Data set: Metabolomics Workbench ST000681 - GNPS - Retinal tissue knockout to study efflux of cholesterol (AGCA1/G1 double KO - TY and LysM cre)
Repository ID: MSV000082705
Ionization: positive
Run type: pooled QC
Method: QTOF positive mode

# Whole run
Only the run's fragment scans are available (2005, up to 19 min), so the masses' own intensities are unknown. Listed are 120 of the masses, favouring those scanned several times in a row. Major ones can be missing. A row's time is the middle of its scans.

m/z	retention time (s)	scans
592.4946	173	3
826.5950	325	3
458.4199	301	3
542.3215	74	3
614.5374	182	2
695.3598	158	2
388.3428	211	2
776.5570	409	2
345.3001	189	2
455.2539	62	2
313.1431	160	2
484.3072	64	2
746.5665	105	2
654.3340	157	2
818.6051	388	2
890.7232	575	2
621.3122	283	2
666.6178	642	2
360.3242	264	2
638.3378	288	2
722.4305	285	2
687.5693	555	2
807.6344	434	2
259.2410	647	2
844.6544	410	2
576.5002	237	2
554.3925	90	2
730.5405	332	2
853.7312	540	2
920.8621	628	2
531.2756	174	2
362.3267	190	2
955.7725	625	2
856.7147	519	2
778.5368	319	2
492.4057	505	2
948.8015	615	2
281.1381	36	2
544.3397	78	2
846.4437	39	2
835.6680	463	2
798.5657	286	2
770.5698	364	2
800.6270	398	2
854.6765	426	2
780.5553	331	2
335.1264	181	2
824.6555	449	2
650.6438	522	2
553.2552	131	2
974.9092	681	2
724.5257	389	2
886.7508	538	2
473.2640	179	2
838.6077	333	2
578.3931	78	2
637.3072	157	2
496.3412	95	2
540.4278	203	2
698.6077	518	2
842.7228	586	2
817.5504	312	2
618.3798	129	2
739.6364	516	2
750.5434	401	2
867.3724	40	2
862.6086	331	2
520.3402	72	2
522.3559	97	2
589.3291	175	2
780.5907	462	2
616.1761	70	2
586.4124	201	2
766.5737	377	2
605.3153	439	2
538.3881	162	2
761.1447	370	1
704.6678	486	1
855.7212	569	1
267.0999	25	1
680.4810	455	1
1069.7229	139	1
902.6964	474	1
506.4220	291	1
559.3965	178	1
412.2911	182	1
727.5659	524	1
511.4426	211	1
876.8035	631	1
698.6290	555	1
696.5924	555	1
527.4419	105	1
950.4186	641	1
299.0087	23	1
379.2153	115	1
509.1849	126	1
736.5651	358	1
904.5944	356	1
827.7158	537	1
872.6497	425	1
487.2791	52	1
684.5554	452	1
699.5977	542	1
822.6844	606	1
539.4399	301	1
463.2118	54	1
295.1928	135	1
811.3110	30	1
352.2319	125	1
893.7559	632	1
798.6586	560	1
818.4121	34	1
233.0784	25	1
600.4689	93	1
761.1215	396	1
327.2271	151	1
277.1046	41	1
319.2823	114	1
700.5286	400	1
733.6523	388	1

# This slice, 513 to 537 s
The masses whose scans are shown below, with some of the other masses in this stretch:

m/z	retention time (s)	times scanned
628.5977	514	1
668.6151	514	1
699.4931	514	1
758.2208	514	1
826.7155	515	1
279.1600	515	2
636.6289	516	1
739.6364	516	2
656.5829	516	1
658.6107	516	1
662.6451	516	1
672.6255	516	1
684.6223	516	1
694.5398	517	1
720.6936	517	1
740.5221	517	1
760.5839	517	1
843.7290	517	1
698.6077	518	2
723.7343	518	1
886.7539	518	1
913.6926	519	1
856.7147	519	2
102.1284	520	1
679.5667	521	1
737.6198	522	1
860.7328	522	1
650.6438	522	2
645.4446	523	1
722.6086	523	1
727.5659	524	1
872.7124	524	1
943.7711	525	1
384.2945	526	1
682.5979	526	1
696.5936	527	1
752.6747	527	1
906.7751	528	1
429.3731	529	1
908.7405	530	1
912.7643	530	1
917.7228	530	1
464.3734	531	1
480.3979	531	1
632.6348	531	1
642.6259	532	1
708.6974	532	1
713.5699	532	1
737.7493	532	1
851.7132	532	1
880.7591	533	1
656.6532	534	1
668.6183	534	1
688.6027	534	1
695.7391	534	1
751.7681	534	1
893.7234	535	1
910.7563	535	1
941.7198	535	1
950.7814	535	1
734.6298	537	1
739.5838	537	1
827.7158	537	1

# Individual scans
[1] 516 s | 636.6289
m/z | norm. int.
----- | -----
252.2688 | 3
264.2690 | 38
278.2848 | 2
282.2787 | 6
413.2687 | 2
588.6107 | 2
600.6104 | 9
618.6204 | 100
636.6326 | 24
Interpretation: Lipid: Cer 18:1;O2/23:0 (C41H81NO3, [M+H]+).
Peak formulas, by exact mass:
636.6326 C41H82NO3+ (precursor)
618.6204 C41H80NO2+
600.6104 C41H78NO+
282.2787 C18H36NO+
264.2690 C18H34N+

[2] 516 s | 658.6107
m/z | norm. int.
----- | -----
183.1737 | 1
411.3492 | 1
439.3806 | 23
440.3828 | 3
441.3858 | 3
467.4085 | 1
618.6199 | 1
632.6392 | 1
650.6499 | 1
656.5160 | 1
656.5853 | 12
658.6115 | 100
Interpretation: Comes out with scan 1, and together they fit one molecule, C41H81NO3, as [M+H]+ there and [M+Na]+ here. So this ion is probably C41H81NNaO3+.

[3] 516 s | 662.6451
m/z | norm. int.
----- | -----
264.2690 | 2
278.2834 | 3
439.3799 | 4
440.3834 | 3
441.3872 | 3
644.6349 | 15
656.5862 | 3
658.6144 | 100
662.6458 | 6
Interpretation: Ion formula C43H84NO3+; adduct and structure open. A better scan would help confirm this. Much of the strong signal is not assigned to this ion.

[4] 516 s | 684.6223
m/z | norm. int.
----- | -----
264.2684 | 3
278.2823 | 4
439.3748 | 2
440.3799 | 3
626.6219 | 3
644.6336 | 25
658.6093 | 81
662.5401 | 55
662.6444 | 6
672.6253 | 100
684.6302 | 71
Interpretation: Likely inorganic or metal-containing ion. (p = 0.80)

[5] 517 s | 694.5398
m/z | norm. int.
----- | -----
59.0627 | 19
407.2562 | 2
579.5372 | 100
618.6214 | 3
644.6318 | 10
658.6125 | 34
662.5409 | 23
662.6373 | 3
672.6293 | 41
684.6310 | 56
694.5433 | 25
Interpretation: Ion formula C39H77KNO6+; adduct and structure open. This ion alone may not settle the call.

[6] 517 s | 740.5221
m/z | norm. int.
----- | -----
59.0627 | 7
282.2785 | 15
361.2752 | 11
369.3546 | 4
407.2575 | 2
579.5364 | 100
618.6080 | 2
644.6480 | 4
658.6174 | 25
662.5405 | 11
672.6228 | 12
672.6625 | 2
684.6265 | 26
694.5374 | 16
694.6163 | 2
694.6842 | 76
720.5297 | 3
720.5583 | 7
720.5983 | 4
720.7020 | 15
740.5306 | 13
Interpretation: Best ion formula, uncertain: C41H75NO8P+.

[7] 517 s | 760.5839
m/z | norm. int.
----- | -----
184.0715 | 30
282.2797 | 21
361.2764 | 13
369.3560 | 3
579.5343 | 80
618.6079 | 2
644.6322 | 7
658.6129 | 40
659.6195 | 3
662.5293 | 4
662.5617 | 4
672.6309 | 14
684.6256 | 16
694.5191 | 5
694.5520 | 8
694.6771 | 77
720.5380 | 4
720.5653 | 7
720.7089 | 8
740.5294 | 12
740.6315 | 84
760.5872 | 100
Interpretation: Best ion formula, uncertain: C42H83NO8P+.

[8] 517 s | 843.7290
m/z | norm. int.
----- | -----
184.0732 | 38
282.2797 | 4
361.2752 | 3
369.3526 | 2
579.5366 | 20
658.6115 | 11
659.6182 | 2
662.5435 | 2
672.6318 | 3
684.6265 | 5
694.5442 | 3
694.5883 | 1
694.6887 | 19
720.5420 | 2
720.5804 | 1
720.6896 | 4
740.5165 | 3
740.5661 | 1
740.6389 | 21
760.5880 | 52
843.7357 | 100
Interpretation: Lipid: SM 44:1;O2 (C49H99N2O6P, [M+H]+). Sum composition; the individual chains are not resolved.
Peak formulas, by exact mass:
843.7357 C49H100N2O6P+ (precursor)
694.6887 C48H88NO+
662.5435 C37H77NO6P+
282.2797 C18H36NO+
184.0732 C5H15NO4P+

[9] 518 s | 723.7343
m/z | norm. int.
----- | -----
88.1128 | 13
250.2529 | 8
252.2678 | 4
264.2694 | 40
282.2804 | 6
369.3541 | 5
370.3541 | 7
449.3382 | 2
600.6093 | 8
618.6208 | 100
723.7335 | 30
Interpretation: Small ions: 88.1128 C5H14N+. Candidate ion formulas, none certain: C46H95N2O3+ 0.33. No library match.

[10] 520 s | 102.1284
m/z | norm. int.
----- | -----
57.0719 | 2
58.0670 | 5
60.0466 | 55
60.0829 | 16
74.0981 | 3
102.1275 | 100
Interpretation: Best ion formula, uncertain: C6H16N+.

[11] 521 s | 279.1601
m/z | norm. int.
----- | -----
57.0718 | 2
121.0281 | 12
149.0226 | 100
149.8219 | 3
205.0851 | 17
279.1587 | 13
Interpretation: Likely formula C16H22O4 ([M+H]+, ion C16H23O4+). (p = 0.96). Likely class: Benzene and substituted derivatives.
Peak formulas, by exact mass:
279.1587 C16H23O4+ (precursor)
205.0851 C12H13O3+
149.0226 C8H5O3+
121.0281 C7H5O2+
Structure candidates for C16H22O4 [M+H]+, most likely first:
Octyl hydrogen phthalate, CCCCCCCCOC(=O)c1ccccc1C(=O)O 0.46
Dibutyl phthalate, CCCCOC(=O)c1ccccc1C(=O)OCCCC 0.13
Diisobutyl phthalate, CC(C)COC(=O)c1ccccc1C(=O)OCC(C)C 0.03
none of these 0.38

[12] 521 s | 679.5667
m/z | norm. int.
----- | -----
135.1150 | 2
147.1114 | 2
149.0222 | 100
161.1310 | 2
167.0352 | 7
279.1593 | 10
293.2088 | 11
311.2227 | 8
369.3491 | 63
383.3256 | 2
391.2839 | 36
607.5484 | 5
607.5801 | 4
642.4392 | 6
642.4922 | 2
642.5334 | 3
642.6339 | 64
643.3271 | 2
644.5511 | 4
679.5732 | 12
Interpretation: Best ion formula, uncertain: C45H75O4+. (p = 0.54).
Peak formulas, by exact mass:
679.5732 C45H75O4+ (precursor)
391.2839 C24H39O4+
369.3491 C27H45+
311.2227 C18H31O4+
279.1593 C16H23O4+
149.0222 C8H5O3+

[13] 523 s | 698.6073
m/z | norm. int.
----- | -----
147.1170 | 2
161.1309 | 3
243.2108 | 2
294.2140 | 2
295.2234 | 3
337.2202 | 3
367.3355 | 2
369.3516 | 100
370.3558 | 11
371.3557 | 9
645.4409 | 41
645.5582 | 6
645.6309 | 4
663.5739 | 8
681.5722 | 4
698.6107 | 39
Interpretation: Likely formula C45H76O4 ([M+NH4]+, ion C45H80NO4+). (p = 0.91). Likely class: Steroids and steroid derivatives.
Peak formulas, by exact mass:
698.6107 C45H80NO4+ (precursor)
663.5739 C45H75O3+
645.5582 C45H73O2+
369.3516 C27H45+

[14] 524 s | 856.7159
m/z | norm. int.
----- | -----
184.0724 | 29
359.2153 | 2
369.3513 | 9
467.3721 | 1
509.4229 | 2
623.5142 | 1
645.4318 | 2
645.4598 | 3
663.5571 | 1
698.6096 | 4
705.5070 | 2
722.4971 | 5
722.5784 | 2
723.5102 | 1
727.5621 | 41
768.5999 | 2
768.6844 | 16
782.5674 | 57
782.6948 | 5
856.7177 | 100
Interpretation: ether phosphatidylcholine; PC O-42:2; C50H98NO7P; [M+H]+.
Peak formulas, by exact mass:
856.7177 C50H99NO7P+ (precursor)
768.6844 C50H90NO4+
727.5621 C42H80O7P+
369.3513 C27H45+
184.0724 C5H15NO4P+

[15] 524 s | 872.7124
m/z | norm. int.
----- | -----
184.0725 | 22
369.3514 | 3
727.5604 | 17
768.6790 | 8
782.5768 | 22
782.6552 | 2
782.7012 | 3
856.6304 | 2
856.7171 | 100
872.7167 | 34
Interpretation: Best ion formula, uncertain: C50H99NO8P+.

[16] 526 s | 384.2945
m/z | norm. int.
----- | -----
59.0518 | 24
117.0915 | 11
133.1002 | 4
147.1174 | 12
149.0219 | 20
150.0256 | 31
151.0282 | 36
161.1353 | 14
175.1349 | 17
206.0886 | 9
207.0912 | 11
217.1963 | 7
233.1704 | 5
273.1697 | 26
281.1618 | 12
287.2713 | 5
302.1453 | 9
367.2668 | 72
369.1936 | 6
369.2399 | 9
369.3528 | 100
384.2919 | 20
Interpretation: Precursor loses NH3 to 367.2668. Small ions: 147.1174 C11H15+, 117.0915 C6H13O2+. No formula scored well. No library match.

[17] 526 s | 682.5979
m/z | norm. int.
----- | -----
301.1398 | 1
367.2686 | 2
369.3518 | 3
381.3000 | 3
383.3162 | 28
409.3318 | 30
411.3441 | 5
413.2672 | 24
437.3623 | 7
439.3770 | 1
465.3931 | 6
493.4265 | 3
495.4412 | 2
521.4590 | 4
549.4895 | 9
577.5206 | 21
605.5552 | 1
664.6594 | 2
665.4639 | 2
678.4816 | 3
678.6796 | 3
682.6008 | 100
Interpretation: Ion formula C41H80NO6+; adduct and structure open. (p = 0.99).
Peak formulas, by exact mass:
682.6008 C41H80NO6+ (precursor)
577.5206 C37H69O4+
521.4590 C33H61O4+
495.4412 C31H59O4+
493.4265 C31H57O4+
465.3931 C29H53O4+
439.3770 C27H51O4+
437.3623 C27H49O4+
411.3441 C25H47O4+
409.3318 C25H45O4+
383.3162 C23H43O4+
381.3000 C23H41O4+
369.3518 C27H45+

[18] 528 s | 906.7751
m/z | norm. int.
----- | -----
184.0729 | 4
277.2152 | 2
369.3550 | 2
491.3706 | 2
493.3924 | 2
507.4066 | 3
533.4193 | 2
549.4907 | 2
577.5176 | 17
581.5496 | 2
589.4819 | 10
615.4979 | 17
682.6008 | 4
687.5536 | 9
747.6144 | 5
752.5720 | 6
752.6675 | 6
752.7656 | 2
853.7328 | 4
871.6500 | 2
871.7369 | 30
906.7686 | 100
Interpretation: Best ion formula, uncertain: C55H104NO8+.
Peak formulas, by exact mass:
906.7686 C55H104NO8+ (precursor)
871.7369 C55H99O7+
752.7656 C52H98NO+
747.6144 C46H83O7+
682.6008 C41H80NO6+
589.4819 C37H65O5+
581.5496 C37H73O4+
577.5176 C37H69O4+
549.4907 C35H65O4+
533.4193 C33H57O5+
507.4066 C31H55O5+
491.3706 C30H51O5+
277.2152 C18H29O2+

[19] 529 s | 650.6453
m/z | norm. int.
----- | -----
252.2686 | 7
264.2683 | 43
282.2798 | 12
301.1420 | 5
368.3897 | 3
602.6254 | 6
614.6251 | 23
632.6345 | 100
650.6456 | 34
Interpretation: Fragments are those of a ceramide. Mass fits Cer 18:1;O2/24:0, C42H83NO3, as [M+H]+.
Peak formulas, by exact mass:
650.6456 C42H84NO3+ (precursor)
632.6345 C42H82NO2+
614.6251 C42H80NO+
602.6254 C41H80NO+
282.2798 C18H36NO+
264.2683 C18H34N+
252.2686 C17H34N+

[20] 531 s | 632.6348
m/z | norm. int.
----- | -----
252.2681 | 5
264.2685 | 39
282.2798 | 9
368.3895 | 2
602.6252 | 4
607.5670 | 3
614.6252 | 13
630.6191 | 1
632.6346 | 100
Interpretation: Ion formula C42H82NO2+; adduct and structure open. (p = 1.00). Likely class: Sphingolipids.
Peak formulas, by exact mass:
632.6346 C42H82NO2+ (precursor)
614.6252 C42H80NO+
602.6252 C41H80NO+
368.3895 C24H50NO+
282.2798 C18H36NO+
264.2685 C18H34N+
252.2681 C17H34N+

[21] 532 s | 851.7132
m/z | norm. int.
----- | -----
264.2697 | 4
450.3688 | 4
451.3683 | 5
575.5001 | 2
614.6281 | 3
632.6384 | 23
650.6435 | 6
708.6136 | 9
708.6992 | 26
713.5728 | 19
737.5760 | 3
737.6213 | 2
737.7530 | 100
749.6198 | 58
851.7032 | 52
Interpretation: Best ion formula, uncertain: C55H95O6+.

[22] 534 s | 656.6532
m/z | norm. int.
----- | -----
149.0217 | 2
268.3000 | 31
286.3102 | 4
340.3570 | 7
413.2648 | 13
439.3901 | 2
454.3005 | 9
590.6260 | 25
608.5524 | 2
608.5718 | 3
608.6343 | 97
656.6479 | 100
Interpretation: Candidate ion formulas, none certain: C41H86NO4+ 0.35. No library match.

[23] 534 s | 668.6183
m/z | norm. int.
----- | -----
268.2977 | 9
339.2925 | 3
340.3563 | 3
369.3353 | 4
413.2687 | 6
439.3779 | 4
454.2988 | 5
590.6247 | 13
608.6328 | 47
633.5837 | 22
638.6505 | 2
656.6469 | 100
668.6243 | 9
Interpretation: Ion formula C41H82NO5+; adduct and structure open. Much of the strong signal is not assigned to this ion.

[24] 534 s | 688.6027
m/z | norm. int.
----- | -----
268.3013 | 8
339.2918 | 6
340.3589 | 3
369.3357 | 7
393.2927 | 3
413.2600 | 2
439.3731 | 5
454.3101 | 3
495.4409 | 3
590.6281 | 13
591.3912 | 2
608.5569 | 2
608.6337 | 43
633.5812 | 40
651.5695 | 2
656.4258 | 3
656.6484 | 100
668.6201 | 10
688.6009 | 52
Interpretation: Ion formula C42H83KNO3+; adduct and structure open. This ion alone may not settle the call.

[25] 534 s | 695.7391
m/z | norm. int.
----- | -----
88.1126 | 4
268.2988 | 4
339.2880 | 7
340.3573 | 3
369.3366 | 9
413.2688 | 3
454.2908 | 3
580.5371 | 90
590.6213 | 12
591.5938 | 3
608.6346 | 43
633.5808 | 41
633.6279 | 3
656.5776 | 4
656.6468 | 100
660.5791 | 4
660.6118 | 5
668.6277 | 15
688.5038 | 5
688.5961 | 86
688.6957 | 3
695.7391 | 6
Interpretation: Likely inorganic or metal-containing ion. (p = 0.80)

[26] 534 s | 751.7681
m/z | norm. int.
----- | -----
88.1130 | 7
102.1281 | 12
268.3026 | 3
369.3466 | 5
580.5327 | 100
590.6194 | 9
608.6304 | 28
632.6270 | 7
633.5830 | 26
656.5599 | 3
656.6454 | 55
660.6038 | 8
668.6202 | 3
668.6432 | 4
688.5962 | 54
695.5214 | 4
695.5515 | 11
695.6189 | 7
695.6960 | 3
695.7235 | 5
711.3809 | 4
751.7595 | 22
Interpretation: Small ions: 102.1281 C6H16N+, 88.1130 C5H14N+. No formula scored well. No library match.

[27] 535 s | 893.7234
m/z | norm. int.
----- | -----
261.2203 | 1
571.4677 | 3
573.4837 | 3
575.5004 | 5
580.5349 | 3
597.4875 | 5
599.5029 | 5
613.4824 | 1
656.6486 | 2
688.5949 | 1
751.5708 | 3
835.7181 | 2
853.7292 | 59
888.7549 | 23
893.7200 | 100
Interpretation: Best ion formula, uncertain: C55H98NaO7+.

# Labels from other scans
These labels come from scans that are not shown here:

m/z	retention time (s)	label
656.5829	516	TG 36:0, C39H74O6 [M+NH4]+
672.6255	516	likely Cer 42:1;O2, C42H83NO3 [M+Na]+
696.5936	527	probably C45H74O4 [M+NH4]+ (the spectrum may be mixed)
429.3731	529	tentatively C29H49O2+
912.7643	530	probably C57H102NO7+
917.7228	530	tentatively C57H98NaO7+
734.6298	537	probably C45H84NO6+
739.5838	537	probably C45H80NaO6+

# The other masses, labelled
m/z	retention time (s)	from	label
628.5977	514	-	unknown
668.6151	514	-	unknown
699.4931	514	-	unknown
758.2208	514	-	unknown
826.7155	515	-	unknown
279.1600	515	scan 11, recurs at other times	probably C16H22O4 [M+H]+ (perhaps background, or a peak's tail)
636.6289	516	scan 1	Cer 18:1;O2/23:0, C41H81NO3 [M+H]+
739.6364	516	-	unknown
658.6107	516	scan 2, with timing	probably [M+Na]+ of the molecule that gives 636.6289 (Cer 18:1;O2/23:0)
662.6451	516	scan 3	probably C43H84NO3+ (the spectrum may be mixed)
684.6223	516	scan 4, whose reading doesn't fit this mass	unknown
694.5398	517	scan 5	probably C39H77KNO6+
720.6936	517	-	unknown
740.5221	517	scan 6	tentatively C41H75NO8P+
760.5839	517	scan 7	tentatively C42H83NO8P+
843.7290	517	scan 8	SM 44:1;O2, C49H99N2O6P [M+H]+
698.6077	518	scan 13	probably C45H76O4 [M+NH4]+
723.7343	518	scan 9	unknown
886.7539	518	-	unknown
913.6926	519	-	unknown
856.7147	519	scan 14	PC O-42:2, C50H98NO7P [M+H]+
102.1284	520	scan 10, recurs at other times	tentatively C6H16N+ (perhaps background, or a peak's tail)
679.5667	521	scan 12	tentatively C45H75O4+
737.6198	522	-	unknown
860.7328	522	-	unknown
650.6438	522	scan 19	Cer 18:1;O2/24:0, C42H83NO3 [M+H]+
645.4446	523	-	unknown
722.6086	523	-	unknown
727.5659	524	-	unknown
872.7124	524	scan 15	tentatively C50H99NO8P+
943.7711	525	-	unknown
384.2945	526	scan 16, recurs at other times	unknown (perhaps background, or a peak's tail)
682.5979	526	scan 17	C41H80NO6+
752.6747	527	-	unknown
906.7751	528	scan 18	tentatively C55H104NO8+
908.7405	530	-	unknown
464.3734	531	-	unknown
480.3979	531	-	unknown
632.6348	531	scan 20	C42H82NO2+
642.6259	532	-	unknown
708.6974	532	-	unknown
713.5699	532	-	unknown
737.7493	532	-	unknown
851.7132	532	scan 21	tentatively C55H95O6+
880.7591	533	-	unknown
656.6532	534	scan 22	unknown
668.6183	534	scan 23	probably C41H82NO5+ (the spectrum may be mixed)
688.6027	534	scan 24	probably C42H83KNO3+
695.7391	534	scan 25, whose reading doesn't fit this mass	unknown
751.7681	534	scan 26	unknown
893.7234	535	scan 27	tentatively C55H98NaO7+
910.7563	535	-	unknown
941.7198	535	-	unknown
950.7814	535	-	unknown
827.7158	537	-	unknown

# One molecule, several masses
- At 516 s, 2 masses probably come from one molecule, Cer 18:1;O2/23:0 (C41H81NO3): 636.6289 [M+H]+ and 658.6107 [M+Na]+.